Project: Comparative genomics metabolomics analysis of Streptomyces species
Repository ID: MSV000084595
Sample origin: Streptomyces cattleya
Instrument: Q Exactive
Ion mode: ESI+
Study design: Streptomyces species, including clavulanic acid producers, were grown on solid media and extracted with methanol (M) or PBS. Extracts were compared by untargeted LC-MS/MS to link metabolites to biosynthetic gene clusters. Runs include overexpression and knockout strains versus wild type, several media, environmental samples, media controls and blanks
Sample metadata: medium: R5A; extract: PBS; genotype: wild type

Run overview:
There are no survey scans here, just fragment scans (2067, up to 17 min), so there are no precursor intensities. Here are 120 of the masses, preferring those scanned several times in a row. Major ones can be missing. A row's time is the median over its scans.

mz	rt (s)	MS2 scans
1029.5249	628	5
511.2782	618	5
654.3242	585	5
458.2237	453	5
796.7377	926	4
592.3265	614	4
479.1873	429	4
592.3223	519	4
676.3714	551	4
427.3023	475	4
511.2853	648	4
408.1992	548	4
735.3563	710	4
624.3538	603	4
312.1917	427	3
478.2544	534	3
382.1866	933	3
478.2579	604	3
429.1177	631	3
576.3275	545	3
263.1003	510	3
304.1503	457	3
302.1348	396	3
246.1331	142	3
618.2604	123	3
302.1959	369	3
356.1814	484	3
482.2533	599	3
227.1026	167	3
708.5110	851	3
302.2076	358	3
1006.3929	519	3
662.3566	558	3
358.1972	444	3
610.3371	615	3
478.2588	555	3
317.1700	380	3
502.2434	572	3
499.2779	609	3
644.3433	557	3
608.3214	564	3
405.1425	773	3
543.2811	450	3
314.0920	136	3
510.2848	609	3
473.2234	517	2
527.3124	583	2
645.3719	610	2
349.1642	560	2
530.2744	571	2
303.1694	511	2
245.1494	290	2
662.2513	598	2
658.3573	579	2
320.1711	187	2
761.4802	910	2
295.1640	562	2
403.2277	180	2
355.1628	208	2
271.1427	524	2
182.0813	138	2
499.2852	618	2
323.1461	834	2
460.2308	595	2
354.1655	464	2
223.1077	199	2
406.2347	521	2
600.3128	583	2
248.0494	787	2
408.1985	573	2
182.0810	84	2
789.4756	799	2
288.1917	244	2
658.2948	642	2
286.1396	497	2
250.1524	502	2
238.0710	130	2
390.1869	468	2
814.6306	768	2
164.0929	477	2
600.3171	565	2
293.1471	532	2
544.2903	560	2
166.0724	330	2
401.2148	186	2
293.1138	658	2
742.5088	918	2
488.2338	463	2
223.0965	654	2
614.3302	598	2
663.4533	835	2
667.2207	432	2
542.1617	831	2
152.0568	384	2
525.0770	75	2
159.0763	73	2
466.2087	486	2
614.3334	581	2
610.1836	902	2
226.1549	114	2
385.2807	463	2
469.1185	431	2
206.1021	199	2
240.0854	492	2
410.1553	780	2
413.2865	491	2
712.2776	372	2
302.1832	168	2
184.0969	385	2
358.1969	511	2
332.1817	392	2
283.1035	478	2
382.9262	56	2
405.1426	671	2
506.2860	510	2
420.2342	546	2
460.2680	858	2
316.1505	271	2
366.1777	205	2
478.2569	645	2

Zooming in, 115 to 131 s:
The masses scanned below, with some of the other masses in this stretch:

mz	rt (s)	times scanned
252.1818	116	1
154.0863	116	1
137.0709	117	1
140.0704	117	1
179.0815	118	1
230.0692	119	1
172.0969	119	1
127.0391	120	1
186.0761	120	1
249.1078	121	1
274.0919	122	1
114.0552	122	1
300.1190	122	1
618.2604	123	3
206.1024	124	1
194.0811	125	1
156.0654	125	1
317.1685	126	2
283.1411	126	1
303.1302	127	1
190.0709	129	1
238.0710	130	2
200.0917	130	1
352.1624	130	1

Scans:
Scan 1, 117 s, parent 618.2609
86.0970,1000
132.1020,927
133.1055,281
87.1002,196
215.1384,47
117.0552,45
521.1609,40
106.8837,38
Likely formula C24H43NO17 ([M+H]+, ion C24H44NO17+). (p = 0.94). Class: Organooxygen compounds.
Fragment ions: 132.1020 = C6H14NO2+; 117.0552 = C5H9O3+; 86.0970 = C5H12N+

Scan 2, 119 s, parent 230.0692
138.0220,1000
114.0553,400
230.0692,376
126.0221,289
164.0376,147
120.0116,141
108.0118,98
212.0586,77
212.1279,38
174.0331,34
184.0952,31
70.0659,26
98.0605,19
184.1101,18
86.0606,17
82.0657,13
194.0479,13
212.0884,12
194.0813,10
Level 2: TES | C6H15NO6S | [M+H]+ | O=S(=O)(O)CCNC(CO)(CO)CO. (Organic sulfonic acids and derivatives).
Fragment ions: 230.0692 = C6H16NO6S+ precursor; 212.0586 = C6H14NO5S+ loss of H2O; 194.0479 = C6H12NO4S+ loss of 2 H2O; 164.0376 = C5H10NO3S+; 138.0220 = C3H8NO3S+ loss of C3H8O3; 126.0221 = C2H8NO3S+; 120.0116 = C3H6NO2S+; 108.0118 = C2H6NO2S+

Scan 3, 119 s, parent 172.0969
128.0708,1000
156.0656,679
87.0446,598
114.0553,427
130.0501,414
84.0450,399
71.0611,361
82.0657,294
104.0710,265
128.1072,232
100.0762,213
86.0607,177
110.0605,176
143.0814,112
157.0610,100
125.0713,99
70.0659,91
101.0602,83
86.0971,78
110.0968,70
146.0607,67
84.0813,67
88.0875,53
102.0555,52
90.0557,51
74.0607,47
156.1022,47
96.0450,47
Likely formula C8H13NO3 ([M+H]+, ion C8H14NO3+). (p = 0.84).
Fragment ions: 156.0656 = C7H10NO3+ loss of CH4; 130.0501 = C5H8NO3+ loss of C3H6; 128.1072 = C7H14NO+ loss of CO2; 128.0708 = C6H10NO2+ loss of C2H4O; 114.0553 = C5H8NO2+ loss of C3H6O; 110.0968 = C7H12N+ loss of CH2O3; 110.0605 = C6H8NO+ loss of C2H6O2; 104.0710 = C4H10NO2+ loss of C4H4O; 102.0555 = C4H8NO2+ loss of C4H6O; 101.0602 = C5H9O2+ loss of C3H5NO; 100.0762 = C5H10NO+ loss of C3H4O2; 96.0450 = C5H6NO+ loss of C3H8O2; 90.0557 = C3H8NO2+ loss of C5H6O; 87.0446 = C4H7O2+ loss of C4H7NO; 86.0971 = C5H12N+ loss of C3H2O3; 86.0607 = C4H8NO+ loss of C4H6O2; 84.0813 = C5H10N+ loss of C3H4O3; 84.0450 = C4H6NO+ loss of C4H8O2; 82.0657 = C5H8N+ loss of C3H6O3; 74.0607 = C3H8NO+ loss of C5H6O2; 70.0659 = C4H8N+

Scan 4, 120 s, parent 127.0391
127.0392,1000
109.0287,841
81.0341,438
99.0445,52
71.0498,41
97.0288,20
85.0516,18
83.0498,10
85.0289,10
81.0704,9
Ion formula C6H7O3+; adduct and structure open. (p = 1.00).
Fragment ions: 127.0392 = C6H7O3+ precursor; 109.0287 = C6H5O2+ loss of H2O; 99.0445 = C5H7O2+ loss of CO; 81.0341 = C5H5O+ loss of CH2O2; 71.0498 = C4H7O+ loss of C2O2

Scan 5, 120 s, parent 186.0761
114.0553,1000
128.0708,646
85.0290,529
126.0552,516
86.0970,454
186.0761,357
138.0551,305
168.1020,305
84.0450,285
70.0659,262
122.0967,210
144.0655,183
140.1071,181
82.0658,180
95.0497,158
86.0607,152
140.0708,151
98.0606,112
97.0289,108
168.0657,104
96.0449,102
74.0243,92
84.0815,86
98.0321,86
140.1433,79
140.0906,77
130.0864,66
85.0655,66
Ion formula C8H12NO4+; adduct and structure open. (p = 1.00).
Fragment ions: 186.0761 = C8H12NO4+ precursor; 168.0657 = C8H10NO3+ loss of H2O; 144.0655 = C6H10NO3+ loss of C2H2O; 140.0708 = C7H10NO2+ loss of CH2O2; 138.0551 = C7H8NO2+ loss of CH4O2; 130.0864 = C6H12NO2+ loss of C2O2; 128.0708 = C6H10NO2+ loss of C2H2O2; 126.0552 = C6H8NO2+ loss of C2H4O2; 114.0553 = C5H8NO2+ loss of C3H4O2; 98.0606 = C5H8NO+ loss of C3H4O3; 97.0289 = C5H5O2+ loss of C3H7NO2; 96.0449 = C5H6NO+ loss of C3H6O3; 95.0497 = C6H7O+ loss of C2H5NO3; 86.0970 = C5H12N+ loss of C3O4; 86.0607 = C4H8NO+; 85.0655 = C5H9O+; 85.0290 = C4H5O2+; 84.0815 = C5H10N+; 84.0450 = C4H6NO+; 82.0658 = C5H8N+; 74.0243 = C2H4NO2+; 70.0659 = C4H8N+

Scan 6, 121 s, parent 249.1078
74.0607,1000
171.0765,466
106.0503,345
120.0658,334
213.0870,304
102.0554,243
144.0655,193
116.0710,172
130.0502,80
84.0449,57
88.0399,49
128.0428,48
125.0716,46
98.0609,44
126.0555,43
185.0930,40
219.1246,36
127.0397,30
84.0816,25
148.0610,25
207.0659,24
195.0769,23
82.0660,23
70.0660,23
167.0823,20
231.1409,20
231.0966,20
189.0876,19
Likely formula C9H16N2O6 ([M+H]+, ion C9H17N2O6+). (p = 1.00). Class: Carboxylic acids and derivatives.
Fragment ions: 213.0870 = C9H13N2O4+ loss of 2 H2O; 185.0930 = C8H13N2O3+ loss of CH2O2 + H2O; 171.0765 = C7H11N2O3+ loss of C2H6O3; 144.0655 = C6H10NO3+; 130.0502 = C5H8NO3+; 126.0555 = C6H8NO2+; 125.0716 = C6H9N2O+; 120.0658 = C4H10NO3+; 116.0710 = C5H10NO2+; 106.0503 = C3H8NO3+; 102.0554 = C4H8NO2+; 98.0609 = C5H8NO+; 88.0399 = C3H6NO2+; 84.0449 = C4H6NO+; 74.0607 = C3H8NO+

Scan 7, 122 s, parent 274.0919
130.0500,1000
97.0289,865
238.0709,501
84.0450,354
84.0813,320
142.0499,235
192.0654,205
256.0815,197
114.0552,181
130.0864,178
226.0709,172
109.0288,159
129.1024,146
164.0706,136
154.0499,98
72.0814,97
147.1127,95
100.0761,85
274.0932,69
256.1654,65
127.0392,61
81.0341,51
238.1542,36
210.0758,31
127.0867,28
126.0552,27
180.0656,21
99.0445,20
Ion formula C11H16NO7+; adduct and structure open. (p = 0.99). Class: Carboxylic acids and derivatives.
Fragment ions: 274.0932 = C11H16NO7+ precursor; 256.0815 = C11H14NO6+ loss of H2O; 238.0709 = C11H12NO5+ loss of 2 H2O; 226.0709 = C10H12NO5+ loss of CH4O2; 192.0654 = C10H10NO3+; 164.0706 = C9H10NO2+; 154.0499 = C7H8NO3+; 142.0499 = C6H8NO3+; 130.0864 = C6H12NO2+; 130.0500 = C5H8NO3+; 127.0392 = C6H7O3+; 114.0552 = C5H8NO2+; 109.0288 = C6H5O2+; 100.0761 = C5H10NO+; 97.0289 = C5H5O2+; 84.0813 = C5H10N+; 84.0450 = C4H6NO+; 81.0341 = C5H5O+; 72.0814 = C4H10N+
Structure candidates for C11H17NO8 [M+H-H2O]+, most likely first: N-Fructosyl pyroglutamate, O=C(O)C1CCC(=O)N1CC1(O)OC(CO)C(O)C1O (12%); O=C(O)C1CCC(=O)N1CC1(O)OCC(O)C(O)C1O (7%); O=C(CN1C(=O)CCC1C(=O)O)C(O)C(O)C(O)CO (4%); not listed (77%)

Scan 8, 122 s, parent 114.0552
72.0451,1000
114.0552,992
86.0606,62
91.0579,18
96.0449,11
Ion formula C5H8NO2+; adduct and structure open. (p = 0.95).
Fragment ions: 114.0552 = C5H8NO2+ precursor; 86.0606 = C4H8NO+ loss of CO; 72.0451 = C3H6NO+ loss of C2H2O

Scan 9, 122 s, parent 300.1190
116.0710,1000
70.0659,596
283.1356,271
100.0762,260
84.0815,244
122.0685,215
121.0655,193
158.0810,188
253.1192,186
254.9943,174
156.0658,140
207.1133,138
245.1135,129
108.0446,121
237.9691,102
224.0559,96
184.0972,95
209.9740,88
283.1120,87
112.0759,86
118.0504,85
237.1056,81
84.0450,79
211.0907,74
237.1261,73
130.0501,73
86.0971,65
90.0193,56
Tentative composition C12H18N3O6+. (p = 0.78).
Fragment ions: 245.1135 = C10H17N2O5+ loss of C2HNO; 224.0559 = C10H10NO5+ loss of C2H8N2O; 207.1133 = C11H15N2O2+ loss of CH3NO4; 184.0972 = C9H14NO3+; 158.0810 = C7H12NO3+; 156.0658 = C7H10NO3+; 130.0501 = C5H8NO3+; 121.0655 = C8H9O+; 118.0504 = C4H8NO3+; 116.0710 = C5H10NO2+; 112.0759 = C6H10NO+; 108.0446 = C6H6NO+; 100.0762 = C5H10NO+; 90.0193 = C2H4NO3+; 86.0971 = C5H12N+; 84.0815 = C5H10N+; 84.0450 = C4H6NO+; 70.0659 = C4H8N+

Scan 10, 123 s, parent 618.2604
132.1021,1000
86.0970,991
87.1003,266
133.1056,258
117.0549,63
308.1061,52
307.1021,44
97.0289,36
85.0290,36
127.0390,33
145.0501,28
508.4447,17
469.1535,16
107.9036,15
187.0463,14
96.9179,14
Ion formula C24H44NO17+; adduct and structure open. (p = 0.97). Class: Organooxygen compounds.
Fragment ions: 307.1021 = C12H19O9+; 132.1021 = C6H14NO2+; 117.0549 = C5H9O3+; 86.0970 = C5H12N+

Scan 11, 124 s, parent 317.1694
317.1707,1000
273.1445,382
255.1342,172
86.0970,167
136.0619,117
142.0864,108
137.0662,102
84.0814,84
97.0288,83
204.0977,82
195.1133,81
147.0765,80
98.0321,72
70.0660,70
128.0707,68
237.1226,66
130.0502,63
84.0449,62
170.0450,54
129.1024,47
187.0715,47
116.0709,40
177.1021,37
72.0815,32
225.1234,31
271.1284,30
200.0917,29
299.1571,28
By mass alone: 170.0450 C7H8NO4+, 147.0765 C5H11N2O3+, 142.0864 C7H12NO2+, 136.0619 C5H6N5+, 130.0502 C5H8NO3+, 129.1024 C6H13N2O+, 128.0707 C6H10NO2+, 116.0709 C5H10NO2+, 97.0288 C5H5O2+, 86.0970 C5H12N+, 84.0814 C5H10N+, 84.0449 C4H6NO+, 72.0815 C4H10N+. No formula scored well. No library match.

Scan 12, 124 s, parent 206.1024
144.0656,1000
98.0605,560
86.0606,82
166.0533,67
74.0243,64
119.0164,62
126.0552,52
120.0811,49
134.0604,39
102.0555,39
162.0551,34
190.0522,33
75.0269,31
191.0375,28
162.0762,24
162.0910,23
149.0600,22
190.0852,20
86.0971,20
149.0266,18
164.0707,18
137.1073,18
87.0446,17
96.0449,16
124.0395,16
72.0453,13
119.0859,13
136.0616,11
Likely formula C8H15NO5 ([M+H]+, ion C8H16NO5+). (p = 0.95). Class: Carboxylic acids and derivatives.
Fragment ions: 144.0656 = C6H10NO3+ loss of C2H6O2; 126.0552 = C6H8NO2+; 98.0605 = C5H8NO+; 86.0606 = C4H8NO+; 74.0243 = C2H4NO2+

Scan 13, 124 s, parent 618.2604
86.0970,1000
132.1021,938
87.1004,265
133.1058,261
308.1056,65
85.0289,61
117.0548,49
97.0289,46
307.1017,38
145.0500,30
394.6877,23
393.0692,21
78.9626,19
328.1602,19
Ion formula C24H44NO17+; adduct and structure open. (p = 0.97). Class: Organooxygen compounds.
Fragment ions: 132.1021 = C6H14NO2+; 117.0548 = C5H9O3+; 97.0289 = C5H5O2+; 86.0970 = C5H12N+; 85.0289 = C4H5O2+

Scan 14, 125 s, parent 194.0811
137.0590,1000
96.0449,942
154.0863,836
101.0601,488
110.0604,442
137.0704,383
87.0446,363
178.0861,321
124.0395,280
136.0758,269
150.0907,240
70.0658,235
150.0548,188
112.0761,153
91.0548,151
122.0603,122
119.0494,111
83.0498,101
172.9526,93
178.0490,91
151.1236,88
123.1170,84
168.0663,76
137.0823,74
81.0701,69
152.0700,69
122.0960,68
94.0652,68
Likely formula C10H11NO3 ([M+H]+, ion C10H12NO3+). (p = 0.84).
Fragment ions: 168.0663 = C8H10NO3+ loss of C2H2; 152.0700 = C8H10NO2+ loss of C2H2O; 150.0907 = C9H12NO+ loss of CO2; 150.0548 = C8H8NO2+ loss of C2H4O; 137.0590 = C8H9O2+ loss of C2H3NO; 136.0758 = C8H10NO+ loss of C2H2O2; 124.0395 = C6H6NO2+ loss of C4H6O; 122.0960 = C8H12N+ loss of C2O3; 122.0603 = C7H8NO+ loss of C3H4O2; 119.0494 = C8H7O+ loss of C2H5NO2; 112.0761 = C6H10NO+ loss of C4H2O2; 110.0604 = C6H8NO+ loss of C4H4O2; 101.0601 = C5H9O2+ loss of C5H3NO; 96.0449 = C5H6NO+ loss of C5H6O2; 94.0652 = C6H8N+; 91.0548 = C7H7+; 87.0446 = C4H7O2+; 83.0498 = C5H7O+; 81.0701 = C6H9+; 70.0658 = C4H8N+
Structure candidates for C10H11NO3 [M+H]+, most likely first: N1-(2,3-dihydro-1,4-benzodioxin-6-yl)acetamide, CC(=O)Nc1ccc2c(c1)OCCO2 (7%); 3-(2,6,7-trioxabicyclo[2.2.2]octan-1-yl)pyridine, c1cncc(C23OCC(CO2)CO3)c1 (3%); not listed (90%)

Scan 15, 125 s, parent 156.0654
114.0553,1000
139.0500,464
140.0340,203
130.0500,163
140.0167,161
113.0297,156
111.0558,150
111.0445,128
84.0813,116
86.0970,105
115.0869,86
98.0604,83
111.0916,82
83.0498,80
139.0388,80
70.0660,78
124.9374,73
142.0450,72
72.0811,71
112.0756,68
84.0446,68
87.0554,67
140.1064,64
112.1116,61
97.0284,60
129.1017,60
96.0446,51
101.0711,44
Likely formula C7H9NO3 ([M+H]+, ion C7H10NO3+). (p = 0.84).
Fragment ions: 140.0340 = C6H6NO3+ loss of CH4; 139.0388 = C7H7O3+ loss of NH3; 130.0500 = C5H8NO3+ loss of C2H2; 114.0553 = C5H8NO2+ loss of C2H2O; 112.0756 = C6H10NO+ loss of CO2; 111.0445 = C6H7O2+ loss of CH3NO; 98.0604 = C5H8NO+ loss of C2H2O2; 97.0284 = C5H5O2+ loss of C2H5NO; 96.0446 = C5H6NO+ loss of C2H4O2; 84.0813 = C5H10N+ loss of C2O3; 84.0446 = C4H6NO+ loss of C3H4O2; 83.0498 = C5H7O+ loss of C2H3NO2; 72.0811 = C4H10N+ loss of C3O3; 70.0660 = C4H8N+ loss of C3H2O3

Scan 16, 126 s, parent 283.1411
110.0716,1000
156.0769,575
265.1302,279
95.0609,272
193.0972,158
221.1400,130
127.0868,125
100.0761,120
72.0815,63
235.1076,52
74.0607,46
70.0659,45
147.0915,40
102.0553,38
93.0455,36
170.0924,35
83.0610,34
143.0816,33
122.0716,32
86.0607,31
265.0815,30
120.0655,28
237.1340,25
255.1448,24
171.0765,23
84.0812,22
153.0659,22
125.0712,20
Likely formula C12H18N4O4 ([M+H]+, ion C12H19N4O4+). (p = 0.94). Class: Carboxylic acids and derivatives.
Fragment ions: 265.1302 = C12H17N4O3+ loss of H2O; 221.1400 = C11H17N4O+ loss of CH2O3; 193.0972 = C10H13N2O2+ loss of C2H6N2O2; 156.0769 = C6H10N3O2+; 127.0868 = C6H11N2O+; 110.0716 = C5H8N3+; 100.0761 = C5H10NO+; 95.0609 = C5H7N2+; 74.0607 = C3H8NO+; 72.0815 = C4H10N+; 70.0659 = C4H8N+

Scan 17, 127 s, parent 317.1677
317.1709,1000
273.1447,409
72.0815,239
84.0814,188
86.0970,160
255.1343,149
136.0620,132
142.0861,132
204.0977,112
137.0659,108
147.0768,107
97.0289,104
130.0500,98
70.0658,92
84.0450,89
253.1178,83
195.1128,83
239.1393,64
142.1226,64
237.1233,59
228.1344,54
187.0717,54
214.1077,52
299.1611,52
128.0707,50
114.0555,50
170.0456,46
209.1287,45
By mass alone: 147.0768 C5H11N2O3+, 142.1226 C8H16NO+, 136.0620 C5H6N5+, 114.0555 C5H8NO2+, 97.0289 C5H5O2+, 86.0970 C5H12N+, 84.0814 C5H10N+, 84.0450 C4H6NO+, 72.0815 C4H10N+, 70.0658 C4H8N+. No formula scored well. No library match.

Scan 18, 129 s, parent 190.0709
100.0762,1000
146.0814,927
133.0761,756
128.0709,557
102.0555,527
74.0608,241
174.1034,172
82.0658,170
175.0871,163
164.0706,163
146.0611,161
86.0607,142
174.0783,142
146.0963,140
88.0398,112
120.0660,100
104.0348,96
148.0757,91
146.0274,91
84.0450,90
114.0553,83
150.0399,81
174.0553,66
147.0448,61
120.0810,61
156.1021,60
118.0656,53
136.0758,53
Likely formula C7H11NO5 ([M+H]+, ion C7H12NO5+). (p = 0.79). Class: Carboxylic acids and derivatives.
Fragment ions: 150.0399 = C4H8NO5+ loss of C3H4; 146.0814 = C6H12NO3+ loss of CO2; 128.0709 = C6H10NO2+ loss of CH2O3; 120.0660 = C4H10NO3+ loss of C3H2O2; 114.0553 = C5H8NO2+ loss of C2H4O3; 104.0348 = C3H6NO3+ loss of C4H6O2; 102.0555 = C4H8NO2+ loss of C3H4O3; 100.0762 = C5H10NO+ loss of C2H2O4; 88.0398 = C3H6NO2+; 86.0607 = C4H8NO+; 84.0450 = C4H6NO+; 82.0658 = C5H8N+; 74.0608 = C3H8NO+

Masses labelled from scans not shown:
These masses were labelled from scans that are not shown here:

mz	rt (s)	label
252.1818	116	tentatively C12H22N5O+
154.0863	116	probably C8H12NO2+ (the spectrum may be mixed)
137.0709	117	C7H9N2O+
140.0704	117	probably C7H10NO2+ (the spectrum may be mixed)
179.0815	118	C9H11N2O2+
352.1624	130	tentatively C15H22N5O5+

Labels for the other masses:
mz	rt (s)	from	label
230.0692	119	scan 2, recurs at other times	putatively TES, C6H15NO6S [M+H]+, usually a lab contaminant (perhaps background, or a peak's tail)
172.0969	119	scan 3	probably C8H13NO3 [M+H]+
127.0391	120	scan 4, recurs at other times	C6H7O3+ (perhaps background, or a peak's tail)
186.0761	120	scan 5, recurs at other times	C8H12NO4+ (perhaps background, or a peak's tail)
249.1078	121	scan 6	probably C9H16N2O6 [M+H]+
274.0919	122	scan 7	C11H16NO7+
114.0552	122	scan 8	C5H8NO2+
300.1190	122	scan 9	tentatively C12H18N3O6+
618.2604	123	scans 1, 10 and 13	probably C24H43NO17 [M+H]+
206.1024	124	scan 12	probably C8H15NO5 [M+H]+
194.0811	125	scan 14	probably C10H11NO3 [M+H]+
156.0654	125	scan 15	probably C7H9NO3 [M+H]+
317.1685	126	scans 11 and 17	not assigned
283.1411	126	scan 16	probably C12H18N4O4 [M+H]+
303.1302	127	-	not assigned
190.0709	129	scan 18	probably C7H11NO5 [M+H]+
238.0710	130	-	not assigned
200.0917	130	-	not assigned